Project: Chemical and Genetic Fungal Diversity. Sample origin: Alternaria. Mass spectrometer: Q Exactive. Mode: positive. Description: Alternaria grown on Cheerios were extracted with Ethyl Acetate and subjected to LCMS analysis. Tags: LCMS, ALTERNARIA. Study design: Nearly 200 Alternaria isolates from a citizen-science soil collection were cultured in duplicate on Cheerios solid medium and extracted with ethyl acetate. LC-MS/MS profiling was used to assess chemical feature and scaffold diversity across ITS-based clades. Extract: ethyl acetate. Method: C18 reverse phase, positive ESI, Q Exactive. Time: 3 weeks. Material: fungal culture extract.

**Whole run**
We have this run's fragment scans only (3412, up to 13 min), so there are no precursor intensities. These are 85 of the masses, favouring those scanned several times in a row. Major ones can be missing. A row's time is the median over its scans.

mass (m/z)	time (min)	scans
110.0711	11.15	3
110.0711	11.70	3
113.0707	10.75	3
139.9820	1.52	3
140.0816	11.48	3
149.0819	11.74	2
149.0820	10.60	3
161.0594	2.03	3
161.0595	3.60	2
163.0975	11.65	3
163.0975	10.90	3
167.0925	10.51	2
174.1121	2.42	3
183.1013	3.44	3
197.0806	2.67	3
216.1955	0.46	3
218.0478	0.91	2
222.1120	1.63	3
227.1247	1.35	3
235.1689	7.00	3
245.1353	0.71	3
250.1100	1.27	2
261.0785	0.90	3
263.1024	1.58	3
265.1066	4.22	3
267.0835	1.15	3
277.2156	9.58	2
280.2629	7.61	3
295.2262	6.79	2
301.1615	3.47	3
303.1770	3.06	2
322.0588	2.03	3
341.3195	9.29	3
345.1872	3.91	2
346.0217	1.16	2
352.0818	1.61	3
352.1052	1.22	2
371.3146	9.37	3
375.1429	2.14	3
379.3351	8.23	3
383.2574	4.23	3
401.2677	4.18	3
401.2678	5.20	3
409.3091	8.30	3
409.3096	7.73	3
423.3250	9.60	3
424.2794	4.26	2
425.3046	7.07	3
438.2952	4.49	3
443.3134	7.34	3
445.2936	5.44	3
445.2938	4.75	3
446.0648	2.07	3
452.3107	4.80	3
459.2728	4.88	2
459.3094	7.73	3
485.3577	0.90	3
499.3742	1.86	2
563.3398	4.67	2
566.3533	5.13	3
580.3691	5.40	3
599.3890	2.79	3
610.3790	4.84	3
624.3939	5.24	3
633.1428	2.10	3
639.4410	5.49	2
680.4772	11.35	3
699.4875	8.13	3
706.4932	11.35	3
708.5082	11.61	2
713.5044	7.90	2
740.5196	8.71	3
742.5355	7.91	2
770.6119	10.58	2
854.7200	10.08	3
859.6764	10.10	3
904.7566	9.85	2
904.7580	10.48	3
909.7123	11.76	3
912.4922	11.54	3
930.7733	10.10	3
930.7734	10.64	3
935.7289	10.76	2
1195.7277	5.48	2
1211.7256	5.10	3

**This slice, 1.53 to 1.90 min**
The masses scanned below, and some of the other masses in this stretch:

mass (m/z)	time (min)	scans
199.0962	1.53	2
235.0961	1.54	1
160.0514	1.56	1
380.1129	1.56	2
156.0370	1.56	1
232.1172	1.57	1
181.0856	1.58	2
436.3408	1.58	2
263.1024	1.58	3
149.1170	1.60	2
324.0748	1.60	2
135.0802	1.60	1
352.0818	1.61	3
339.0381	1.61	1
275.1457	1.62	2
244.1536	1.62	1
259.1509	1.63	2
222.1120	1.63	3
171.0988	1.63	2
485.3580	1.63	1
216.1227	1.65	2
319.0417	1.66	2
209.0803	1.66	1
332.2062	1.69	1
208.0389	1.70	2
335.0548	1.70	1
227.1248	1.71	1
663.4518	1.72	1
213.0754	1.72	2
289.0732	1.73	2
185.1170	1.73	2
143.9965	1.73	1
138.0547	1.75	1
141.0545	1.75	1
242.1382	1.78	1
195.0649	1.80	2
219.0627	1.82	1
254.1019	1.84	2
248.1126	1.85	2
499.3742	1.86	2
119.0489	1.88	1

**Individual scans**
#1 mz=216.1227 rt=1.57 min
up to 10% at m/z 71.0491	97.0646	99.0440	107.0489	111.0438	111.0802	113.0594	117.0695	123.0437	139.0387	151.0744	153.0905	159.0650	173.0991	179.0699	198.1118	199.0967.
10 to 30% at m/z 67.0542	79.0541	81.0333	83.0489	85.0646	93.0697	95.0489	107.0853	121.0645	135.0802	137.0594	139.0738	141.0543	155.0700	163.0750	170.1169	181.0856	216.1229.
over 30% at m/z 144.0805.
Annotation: The ion is C10H18NO4+. Confidence 1.00.
Peaks: 67.0542 C5H7+ (loss of C5H11NO4) | 71.0491 C4H7O+ (loss of C6H11NO3) | 79.0541 C6H7+ (loss of C4H11NO4) | 81.0333 C5H5O+ (loss of C5H13NO3) | 83.0489 C5H7O+ (loss of C5H11NO3) | 85.0646 C5H9O+ (loss of C5H9NO3) | 93.0697 C7H9+ (loss of C3H9NO4) | 95.0489 C6H7O+ (loss of C4H11NO3) | 97.0646 C6H9O+ (loss of C4H9NO3) | 99.0440 C5H7O2+ (loss of C5H11NO2) | 107.0489 C7H7O+ | 107.0853 C8H11+ (loss of C2H7NO4) | 111.0438 C6H7O2+ (loss of C4H11NO2) | 111.0802 C7H11O+ (loss of C3H7NO3) | 113.0594 C6H9O2+ (loss of C4H9NO2) | 117.0695 C9H9+ | 121.0645 C8H9O+ | 123.0437 C7H7O2+ | 135.0802 C9H11O+ | 137.0594 C8H9O2+ | 139.0387 C7H7O3+ | 141.0543 C7H9O3+ (loss of C3H9NO) | 151.0744 C9H11O2+ | 153.0905 C9H13O2+ (loss of CH5NO2) | 155.0700 C8H11O3+ (loss of C2H7NO) | 159.0650 C7H11O4+ (loss of C3H7N) | 163.0750 C10H11O2+ (loss of 2 H2O + NH3) | 170.1169 C9H16NO2+ (loss of CH2O2) | 181.0856 C10H13O3+ (loss of H2O + NH3) | 198.1118 C10H16NO3+ (loss of H2O) | 199.0967 C10H15O4+ (loss of NH3) | 216.1229 C10H18NO4+ precursor

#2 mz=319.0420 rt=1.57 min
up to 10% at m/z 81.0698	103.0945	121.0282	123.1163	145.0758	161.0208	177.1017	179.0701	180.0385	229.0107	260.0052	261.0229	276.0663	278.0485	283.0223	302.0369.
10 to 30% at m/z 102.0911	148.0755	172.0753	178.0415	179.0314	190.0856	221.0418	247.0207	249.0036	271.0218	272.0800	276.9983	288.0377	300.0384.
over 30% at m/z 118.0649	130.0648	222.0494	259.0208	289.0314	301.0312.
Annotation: Likely metal adduct ion. Confidence 0.62.

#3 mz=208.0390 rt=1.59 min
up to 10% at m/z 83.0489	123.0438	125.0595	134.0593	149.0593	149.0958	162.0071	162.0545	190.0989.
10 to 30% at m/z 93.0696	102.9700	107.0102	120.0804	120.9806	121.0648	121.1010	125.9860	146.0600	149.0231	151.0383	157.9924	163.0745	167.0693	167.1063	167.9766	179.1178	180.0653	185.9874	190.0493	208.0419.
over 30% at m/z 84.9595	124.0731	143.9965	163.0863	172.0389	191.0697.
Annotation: Likely inorganic or metal-containing ion. A better scan would help confirm this. Confidence 0.78.

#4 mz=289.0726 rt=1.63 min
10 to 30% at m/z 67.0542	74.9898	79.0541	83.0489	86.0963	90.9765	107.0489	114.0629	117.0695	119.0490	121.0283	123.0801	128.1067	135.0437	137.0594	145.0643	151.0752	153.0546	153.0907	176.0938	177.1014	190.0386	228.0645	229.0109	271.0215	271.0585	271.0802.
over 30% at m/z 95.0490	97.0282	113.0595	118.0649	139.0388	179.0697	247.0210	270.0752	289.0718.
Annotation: Low-mass fragments fit 153.0546 C8H9O3+, 151.0752 C9H11O2+, 139.0388 C7H7O3+, 123.0801 C8H11O+, 118.0649 C8H8N+, 117.0695 C9H9+, 113.0595 C6H9O2+, 107.0489 C7H7O+, 97.0282 C5H5O2+, 95.0490 C6H7O+, 86.0963 C5H12N+, 83.0489 C5H7O+, 79.0541 C6H7+, 67.0542 C5H7+. Candidate ion formulas, none certain: C15H14ClN2O2+, score 0.39. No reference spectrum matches.

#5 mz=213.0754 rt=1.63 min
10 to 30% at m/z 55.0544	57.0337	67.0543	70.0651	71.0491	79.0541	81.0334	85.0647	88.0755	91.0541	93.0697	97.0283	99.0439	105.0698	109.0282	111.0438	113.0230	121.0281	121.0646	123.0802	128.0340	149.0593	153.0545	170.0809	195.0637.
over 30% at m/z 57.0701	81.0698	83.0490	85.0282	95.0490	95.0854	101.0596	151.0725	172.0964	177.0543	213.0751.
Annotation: Losses from the precursor: 2 H2O to 177.0543, C2H4O2 to 153.0545, CH2O2 + H2O to 149.0593, C5H8O4 to 81.0334. Low-mass fragments fit 153.0545 C8H9O3+, 123.0802 C8H11O+, 121.0646 C8H9O+, 113.0230 C5H5O3+, 111.0438 C6H7O2+, 109.0282 C6H5O2+, 105.0698 C8H9+, 101.0596 C5H9O2+, 99.0439 C5H7O2+, 97.0283 C5H5O2+, 95.0854 C7H11+, 95.0490 C6H7O+, 93.0697 C7H9+, 91.0541 C7H7+, 85.0647 C5H9O+, 85.0282 C4H5O2+, 83.0490 C5H7O+, 81.0698 C6H9+, 81.0334 C5H5O+, 79.0541 C6H7+, 71.0491 C4H7O+, 70.0651 C4H8N+, 67.0543 C5H7+, 57.0701 C4H9+, 57.0337 C3H5O+, 55.0544 C4H7+. Often a marker: 91.0541 (benzyl or tropylium), 70.0651 (proline immonium); isomers are possible. No confident formula. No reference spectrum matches.

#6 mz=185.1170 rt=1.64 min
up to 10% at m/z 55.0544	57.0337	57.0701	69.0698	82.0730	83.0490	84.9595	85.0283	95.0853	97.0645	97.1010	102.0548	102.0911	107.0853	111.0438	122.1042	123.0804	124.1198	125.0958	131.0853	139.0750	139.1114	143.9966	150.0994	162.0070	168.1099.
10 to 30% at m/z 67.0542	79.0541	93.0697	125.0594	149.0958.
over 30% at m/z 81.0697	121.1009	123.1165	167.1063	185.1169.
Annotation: Ion C10H17O3+, likely [M+H]+ of C10H16O3; structure open. Confidence 0.94.
Peaks: 55.0544 C4H7+ (loss of C6H10O3) | 57.0701 C4H9+ (loss of C6H8O3) | 67.0542 C5H7+ (loss of C5H10O3) | 79.0541 C6H7+ (loss of C4H10O3) | 81.0697 C6H9+ (loss of C4H8O3) | 93.0697 C7H9+ (loss of C3H8O3) | 95.0853 C7H11+ (loss of C3H6O3) | 107.0853 C8H11+ (loss of C2H6O3) | 111.0438 C6H7O2+ (loss of C4H10O) | 121.1009 C9H13+ (loss of CH2O2 + H2O) | 123.1165 C9H15+ (loss of CH2O3) | 125.0594 C7H9O2+ (loss of C3H8O) | 131.0853 C10H11+ (loss of 3 H2O) | 139.1114 C9H15O+ (loss of CH2O2) | 149.0958 C10H13O+ (loss of 2 H2O) | 167.1063 C10H15O2+ (loss of H2O) | 185.1169 C10H17O3+ precursor

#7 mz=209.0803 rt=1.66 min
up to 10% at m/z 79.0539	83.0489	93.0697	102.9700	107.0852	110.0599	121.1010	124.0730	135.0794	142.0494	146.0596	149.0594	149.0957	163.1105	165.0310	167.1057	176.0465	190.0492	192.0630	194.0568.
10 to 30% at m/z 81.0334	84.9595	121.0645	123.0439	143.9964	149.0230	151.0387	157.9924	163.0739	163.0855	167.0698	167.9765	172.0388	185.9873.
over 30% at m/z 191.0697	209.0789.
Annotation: Losses from the precursor: H2O to 191.0697, C2H2O to 167.0698, CH2O2 to 163.0739, C2H4O2 to 149.0594. Low-mass fragments fit 149.0957 C10H13O+, 142.0494 C6H8NO3+, 123.0439 C7H7O2+, 121.1010 C9H13+, 121.0645 C8H9O+, 107.0852 C8H11+, 93.0697 C7H9+, 83.0489 C5H7O+, 81.0334 C5H5O+, 79.0539 C6H7+. No confident formula. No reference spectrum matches.

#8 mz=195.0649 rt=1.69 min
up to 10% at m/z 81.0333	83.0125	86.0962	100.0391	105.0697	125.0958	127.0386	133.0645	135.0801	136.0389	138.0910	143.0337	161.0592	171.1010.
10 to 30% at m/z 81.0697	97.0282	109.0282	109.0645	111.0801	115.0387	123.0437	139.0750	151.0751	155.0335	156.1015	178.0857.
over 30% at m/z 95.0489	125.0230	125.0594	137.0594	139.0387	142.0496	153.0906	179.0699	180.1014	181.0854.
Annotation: Ion C10H11O4+, likely [M+H]+ of C10H10O4; structure open. Confidence 0.78.
Peaks: 81.0333 C5H5O+ (loss of C5H6O3) | 81.0697 C6H9+ (loss of C4H2O4) | 83.0125 C4H3O2+ (loss of C6H8O2) | 95.0489 C6H7O+ (loss of C4H4O3) | 97.0282 C5H5O2+ (loss of C5H6O2) | 105.0697 C8H9+ (loss of C2H2O4) | 109.0282 C6H5O2+ (loss of C4H6O2) | 109.0645 C7H9O+ (loss of C3H2O3) | 111.0801 C7H11O+ (loss of C3O3) | 115.0387 C5H7O3+ (loss of C5H4O) | 123.0437 C7H7O2+ (loss of C3H4O2) | 125.0230 C6H5O3+ (loss of C4H6O) | 125.0594 C7H9O2+ (loss of C3H2O2) | 127.0386 C6H7O3+ (loss of C4H4O) | 133.0645 C9H9O+ (loss of CH2O3) | 137.0594 C8H9O2+ (loss of C2H2O2) | 139.0387 C7H7O3+ (loss of C3H4O) | 139.0750 C8H11O2+ (loss of C2O2) | 143.0337 C6H7O4+ (loss of C4H4) | 151.0751 C9H11O2+ (loss of CO2) | 155.0335 C7H7O4+ (loss of C3H4)

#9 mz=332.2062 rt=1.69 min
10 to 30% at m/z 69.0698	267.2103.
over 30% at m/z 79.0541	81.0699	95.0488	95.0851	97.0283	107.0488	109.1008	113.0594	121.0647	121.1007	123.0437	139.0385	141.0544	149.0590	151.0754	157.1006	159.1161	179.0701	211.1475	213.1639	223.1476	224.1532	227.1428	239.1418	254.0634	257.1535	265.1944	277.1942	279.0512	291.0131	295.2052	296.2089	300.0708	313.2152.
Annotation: Ion C16H30NO6+, likely [M+NH4]+ of C16H26O6; structure open.

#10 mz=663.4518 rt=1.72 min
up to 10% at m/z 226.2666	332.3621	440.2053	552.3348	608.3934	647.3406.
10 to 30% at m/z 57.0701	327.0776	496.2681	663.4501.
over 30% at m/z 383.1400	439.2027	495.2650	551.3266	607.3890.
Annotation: C42H63O4P, seen as [M+H]+. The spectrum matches Tris(2,4-di-tert-butylphenyl)phosphate, CC(C)(C)c1ccc(OP(=O)(Oc2ccc(C(C)(C)C)cc2C(C)(C)C)Oc2ccc(C(C)(C)C)cc2C(C)(C)C)c(C(C)(C)C)c1 (MSI level 2).
Peaks: 327.0776 C18H16O4P+ | 383.1400 C22H24O4P+ | 439.2027 C26H32O4P+ | 495.2650 C30H40O4P+ (loss of C12H24) | 551.3266 C34H48O4P+ (loss of C8H16) | 607.3890 C38H56O4P+ (loss of C4H8) | 663.4501 C42H64O4P+ precursor

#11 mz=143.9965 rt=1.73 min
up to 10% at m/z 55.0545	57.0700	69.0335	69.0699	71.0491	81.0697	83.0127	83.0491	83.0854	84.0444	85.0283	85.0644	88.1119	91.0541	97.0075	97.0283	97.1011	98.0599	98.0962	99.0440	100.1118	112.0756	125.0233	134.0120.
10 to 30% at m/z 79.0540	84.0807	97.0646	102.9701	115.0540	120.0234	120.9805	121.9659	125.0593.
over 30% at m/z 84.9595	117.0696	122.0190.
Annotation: Low-mass fragments fit 97.0283 C5H5O2+, 83.0127 C4H3O2+. No confident formula. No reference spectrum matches.

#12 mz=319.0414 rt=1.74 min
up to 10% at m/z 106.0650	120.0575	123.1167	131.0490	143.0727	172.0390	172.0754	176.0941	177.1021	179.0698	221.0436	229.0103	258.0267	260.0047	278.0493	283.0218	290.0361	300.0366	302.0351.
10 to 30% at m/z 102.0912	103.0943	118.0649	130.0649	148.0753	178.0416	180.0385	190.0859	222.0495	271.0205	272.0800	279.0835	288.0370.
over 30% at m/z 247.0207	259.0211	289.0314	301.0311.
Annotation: Likely metal adduct ion. Confidence 0.62.

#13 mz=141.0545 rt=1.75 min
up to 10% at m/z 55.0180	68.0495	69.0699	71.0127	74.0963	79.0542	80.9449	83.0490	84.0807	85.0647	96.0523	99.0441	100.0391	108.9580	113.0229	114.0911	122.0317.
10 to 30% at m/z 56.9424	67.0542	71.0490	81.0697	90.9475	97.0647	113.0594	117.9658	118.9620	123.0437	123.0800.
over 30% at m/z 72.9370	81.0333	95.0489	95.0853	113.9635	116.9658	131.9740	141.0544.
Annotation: Best ion formula, uncertain: C7H9O3+.

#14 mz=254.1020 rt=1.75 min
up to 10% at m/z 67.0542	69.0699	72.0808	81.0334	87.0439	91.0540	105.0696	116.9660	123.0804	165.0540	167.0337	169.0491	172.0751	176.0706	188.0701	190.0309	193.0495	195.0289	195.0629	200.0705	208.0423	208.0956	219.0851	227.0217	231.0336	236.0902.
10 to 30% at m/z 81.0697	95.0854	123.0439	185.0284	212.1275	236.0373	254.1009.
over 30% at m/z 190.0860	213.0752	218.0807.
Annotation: The ion is C12H16NO5+. Confidence 0.98.
Peaks: 67.0542 C5H7+ (loss of C7H9NO5) | 69.0699 C5H9+ (loss of C7H7NO5) | 72.0808 C4H10N+ (loss of C8H6O5) | 81.0334 C5H5O+ (loss of C7H11NO4) | 81.0697 C6H9+ (loss of C6H7NO5) | 87.0439 C4H7O2+ (loss of C8H9NO3) | 91.0540 C7H7+ (loss of C5H9NO5) | 95.0854 C7H11+ (loss of C5H5NO5) | 105.0696 C8H9+ (loss of C4H7NO5) | 123.0439 C7H7O2+ (loss of C5H9NO3) | 123.0804 C8H11O+ (loss of C4H5NO4) | 165.0540 C9H9O3+ (loss of C3H7NO2) | 167.0337 C8H7O4+ (loss of C4H9NO) | 169.0491 C8H9O4+ (loss of C4H7NO) | 172.0751 C11H10NO+ | 176.0706 C10H10NO2+ (loss of C2H6O3) | 190.0860 C11H12NO2+ (loss of CH2O2 + H2O) | 193.0495 C10H9O4+ (loss of C2H7NO) | 195.0289 C9H7O5+ (loss of C3H9N) | 200.0705 C12H10NO2+ (loss of 3 H2O) | 208.0956 C11H14NO3+ (loss of CH2O2) | 213.0752 C10H13O5+ (loss of C2H3N) | 218.0807 C12H12NO3+ (loss of 2 H2O) | 254.1009 C12H16NO5+ precursor

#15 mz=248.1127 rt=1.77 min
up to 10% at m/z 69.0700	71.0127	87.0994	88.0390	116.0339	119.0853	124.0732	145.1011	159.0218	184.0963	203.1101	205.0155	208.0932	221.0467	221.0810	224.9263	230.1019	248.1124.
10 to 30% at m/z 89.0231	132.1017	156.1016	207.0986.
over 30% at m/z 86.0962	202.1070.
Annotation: Level 3: related to the [M+H]+ ion of 2-(3-carboxypropanoylamino)-3-methylpentanoic acid, CCC(C)C(NC(=O)CCC(=O)O)C(=O)O, with +O (+15.9949 Da). Likely C10H17NO6, observed as [M+H]+. The scaffold is a hypothesis.
Peaks: 69.0700 C5H9+ (loss of C5H9NO6) | 71.0127 C3H3O2+ (loss of C7H15NO4) | 86.0962 C5H12N+ (loss of C5H6O6) | 88.0390 C3H6NO2+ (loss of C7H12O4) | 89.0231 C3H5O3+ (loss of C7H13NO3) | 116.0339 C4H6NO3+ (loss of C6H12O3) | 132.1017 C6H14NO2+ (loss of C4H4O4) | 184.0963 C9H14NO3+ (loss of CH2O2 + H2O) | 202.1070 C9H16NO4+ (loss of CH2O2) | 230.1019 C10H16NO5+ (loss of H2O) | 248.1124 C10H18NO6+ precursor

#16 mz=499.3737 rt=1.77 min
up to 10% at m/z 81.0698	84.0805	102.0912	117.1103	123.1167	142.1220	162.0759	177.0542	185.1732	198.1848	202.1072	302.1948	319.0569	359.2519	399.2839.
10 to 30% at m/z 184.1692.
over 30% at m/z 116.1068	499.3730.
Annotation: Ion C27H51N2O6+, likely [M+H]+ of C27H50N2O6; structure open. Confidence 0.94.
Peaks: 84.0805 C5H10N+ | 102.0912 C5H12NO+ | 116.1068 C6H14NO+ | 123.1167 C9H15+ | 142.1220 C8H16NO+ | 184.1692 C11H22NO+ | 198.1848 C12H24NO+ | 202.1072 C9H16NO4+ | 302.1948 C15H28NO5+ (loss of C12H23NO) | 399.2839 C21H39N2O5+ (loss of C6H12O) | 499.3730 C27H51N2O6+ precursor

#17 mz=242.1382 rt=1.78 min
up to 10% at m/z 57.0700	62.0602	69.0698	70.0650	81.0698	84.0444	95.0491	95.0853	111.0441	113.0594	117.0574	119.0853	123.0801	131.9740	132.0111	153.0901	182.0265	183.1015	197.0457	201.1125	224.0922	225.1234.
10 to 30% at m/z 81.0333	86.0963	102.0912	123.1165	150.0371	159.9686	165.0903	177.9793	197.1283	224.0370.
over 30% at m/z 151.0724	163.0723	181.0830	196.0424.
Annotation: Best ion formula, uncertain: C12H20NO4+. Much of the strong signal is not assigned to this ion.

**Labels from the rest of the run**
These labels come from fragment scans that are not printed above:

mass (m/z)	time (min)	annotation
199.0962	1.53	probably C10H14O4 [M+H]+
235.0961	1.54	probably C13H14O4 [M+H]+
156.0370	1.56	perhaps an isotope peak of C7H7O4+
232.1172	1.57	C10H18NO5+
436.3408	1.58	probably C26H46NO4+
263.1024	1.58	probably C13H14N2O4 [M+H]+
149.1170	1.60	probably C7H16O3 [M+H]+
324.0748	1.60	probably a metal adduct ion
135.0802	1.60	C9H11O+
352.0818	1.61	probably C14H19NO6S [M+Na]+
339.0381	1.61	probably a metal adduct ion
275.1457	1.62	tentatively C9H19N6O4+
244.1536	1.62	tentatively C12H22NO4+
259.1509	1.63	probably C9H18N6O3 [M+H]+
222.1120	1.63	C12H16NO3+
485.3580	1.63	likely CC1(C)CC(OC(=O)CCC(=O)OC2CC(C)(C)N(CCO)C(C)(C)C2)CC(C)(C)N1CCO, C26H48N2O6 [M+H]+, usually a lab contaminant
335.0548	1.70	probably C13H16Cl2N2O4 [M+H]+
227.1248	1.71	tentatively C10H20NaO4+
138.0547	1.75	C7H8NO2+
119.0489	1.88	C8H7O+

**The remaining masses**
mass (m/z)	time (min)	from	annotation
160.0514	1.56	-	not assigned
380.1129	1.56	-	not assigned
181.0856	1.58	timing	probably [M+H-H2O]+ of the molecule that gives 199.0962 (C10H14O4)
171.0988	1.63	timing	probably [M+Na]+ of the molecule that gives 149.1170 (C7H16O3)
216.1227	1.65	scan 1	C10H18NO4+
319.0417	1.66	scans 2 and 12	probably a metal adduct ion
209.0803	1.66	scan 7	not assigned
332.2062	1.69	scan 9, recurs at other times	probably C16H26O6 [M+NH4]+ (perhaps background, or a peak's tail)
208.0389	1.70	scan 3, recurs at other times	probably an inorganic or metal-containing ion (perhaps background, or a peak's tail)
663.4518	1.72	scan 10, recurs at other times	putatively Tris(2,4-di-tert-butylphenyl)phosphate, C42H63O4P [M+H]+, usually a lab contaminant (perhaps background, or a peak's tail)
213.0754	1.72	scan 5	not assigned
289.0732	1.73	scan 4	not assigned
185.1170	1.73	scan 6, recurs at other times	probably C10H16O3 [M+H]+ (perhaps background, or a peak's tail)
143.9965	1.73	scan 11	not assigned
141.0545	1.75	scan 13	tentatively C7H9O3+
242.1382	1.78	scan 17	tentatively C12H20NO4+ (the spectrum may be mixed)
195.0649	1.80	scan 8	probably C10H10O4 [M+H]+
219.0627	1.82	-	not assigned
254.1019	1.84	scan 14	C12H16NO5+
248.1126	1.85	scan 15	probably C10H17NO6 [M+H]+
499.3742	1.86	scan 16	probably C27H50N2O6 [M+H]+

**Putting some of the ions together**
- At 1.53 min, 2 masses probably come from one molecule, C10H14O4: 199.0962 [M+H]+ and 181.0856 [M+H-H2O]+.
- At 1.60 min, 2 masses probably come from one molecule, C7H16O3: 149.1170 [M+H]+ and 171.0988 [M+Na]+.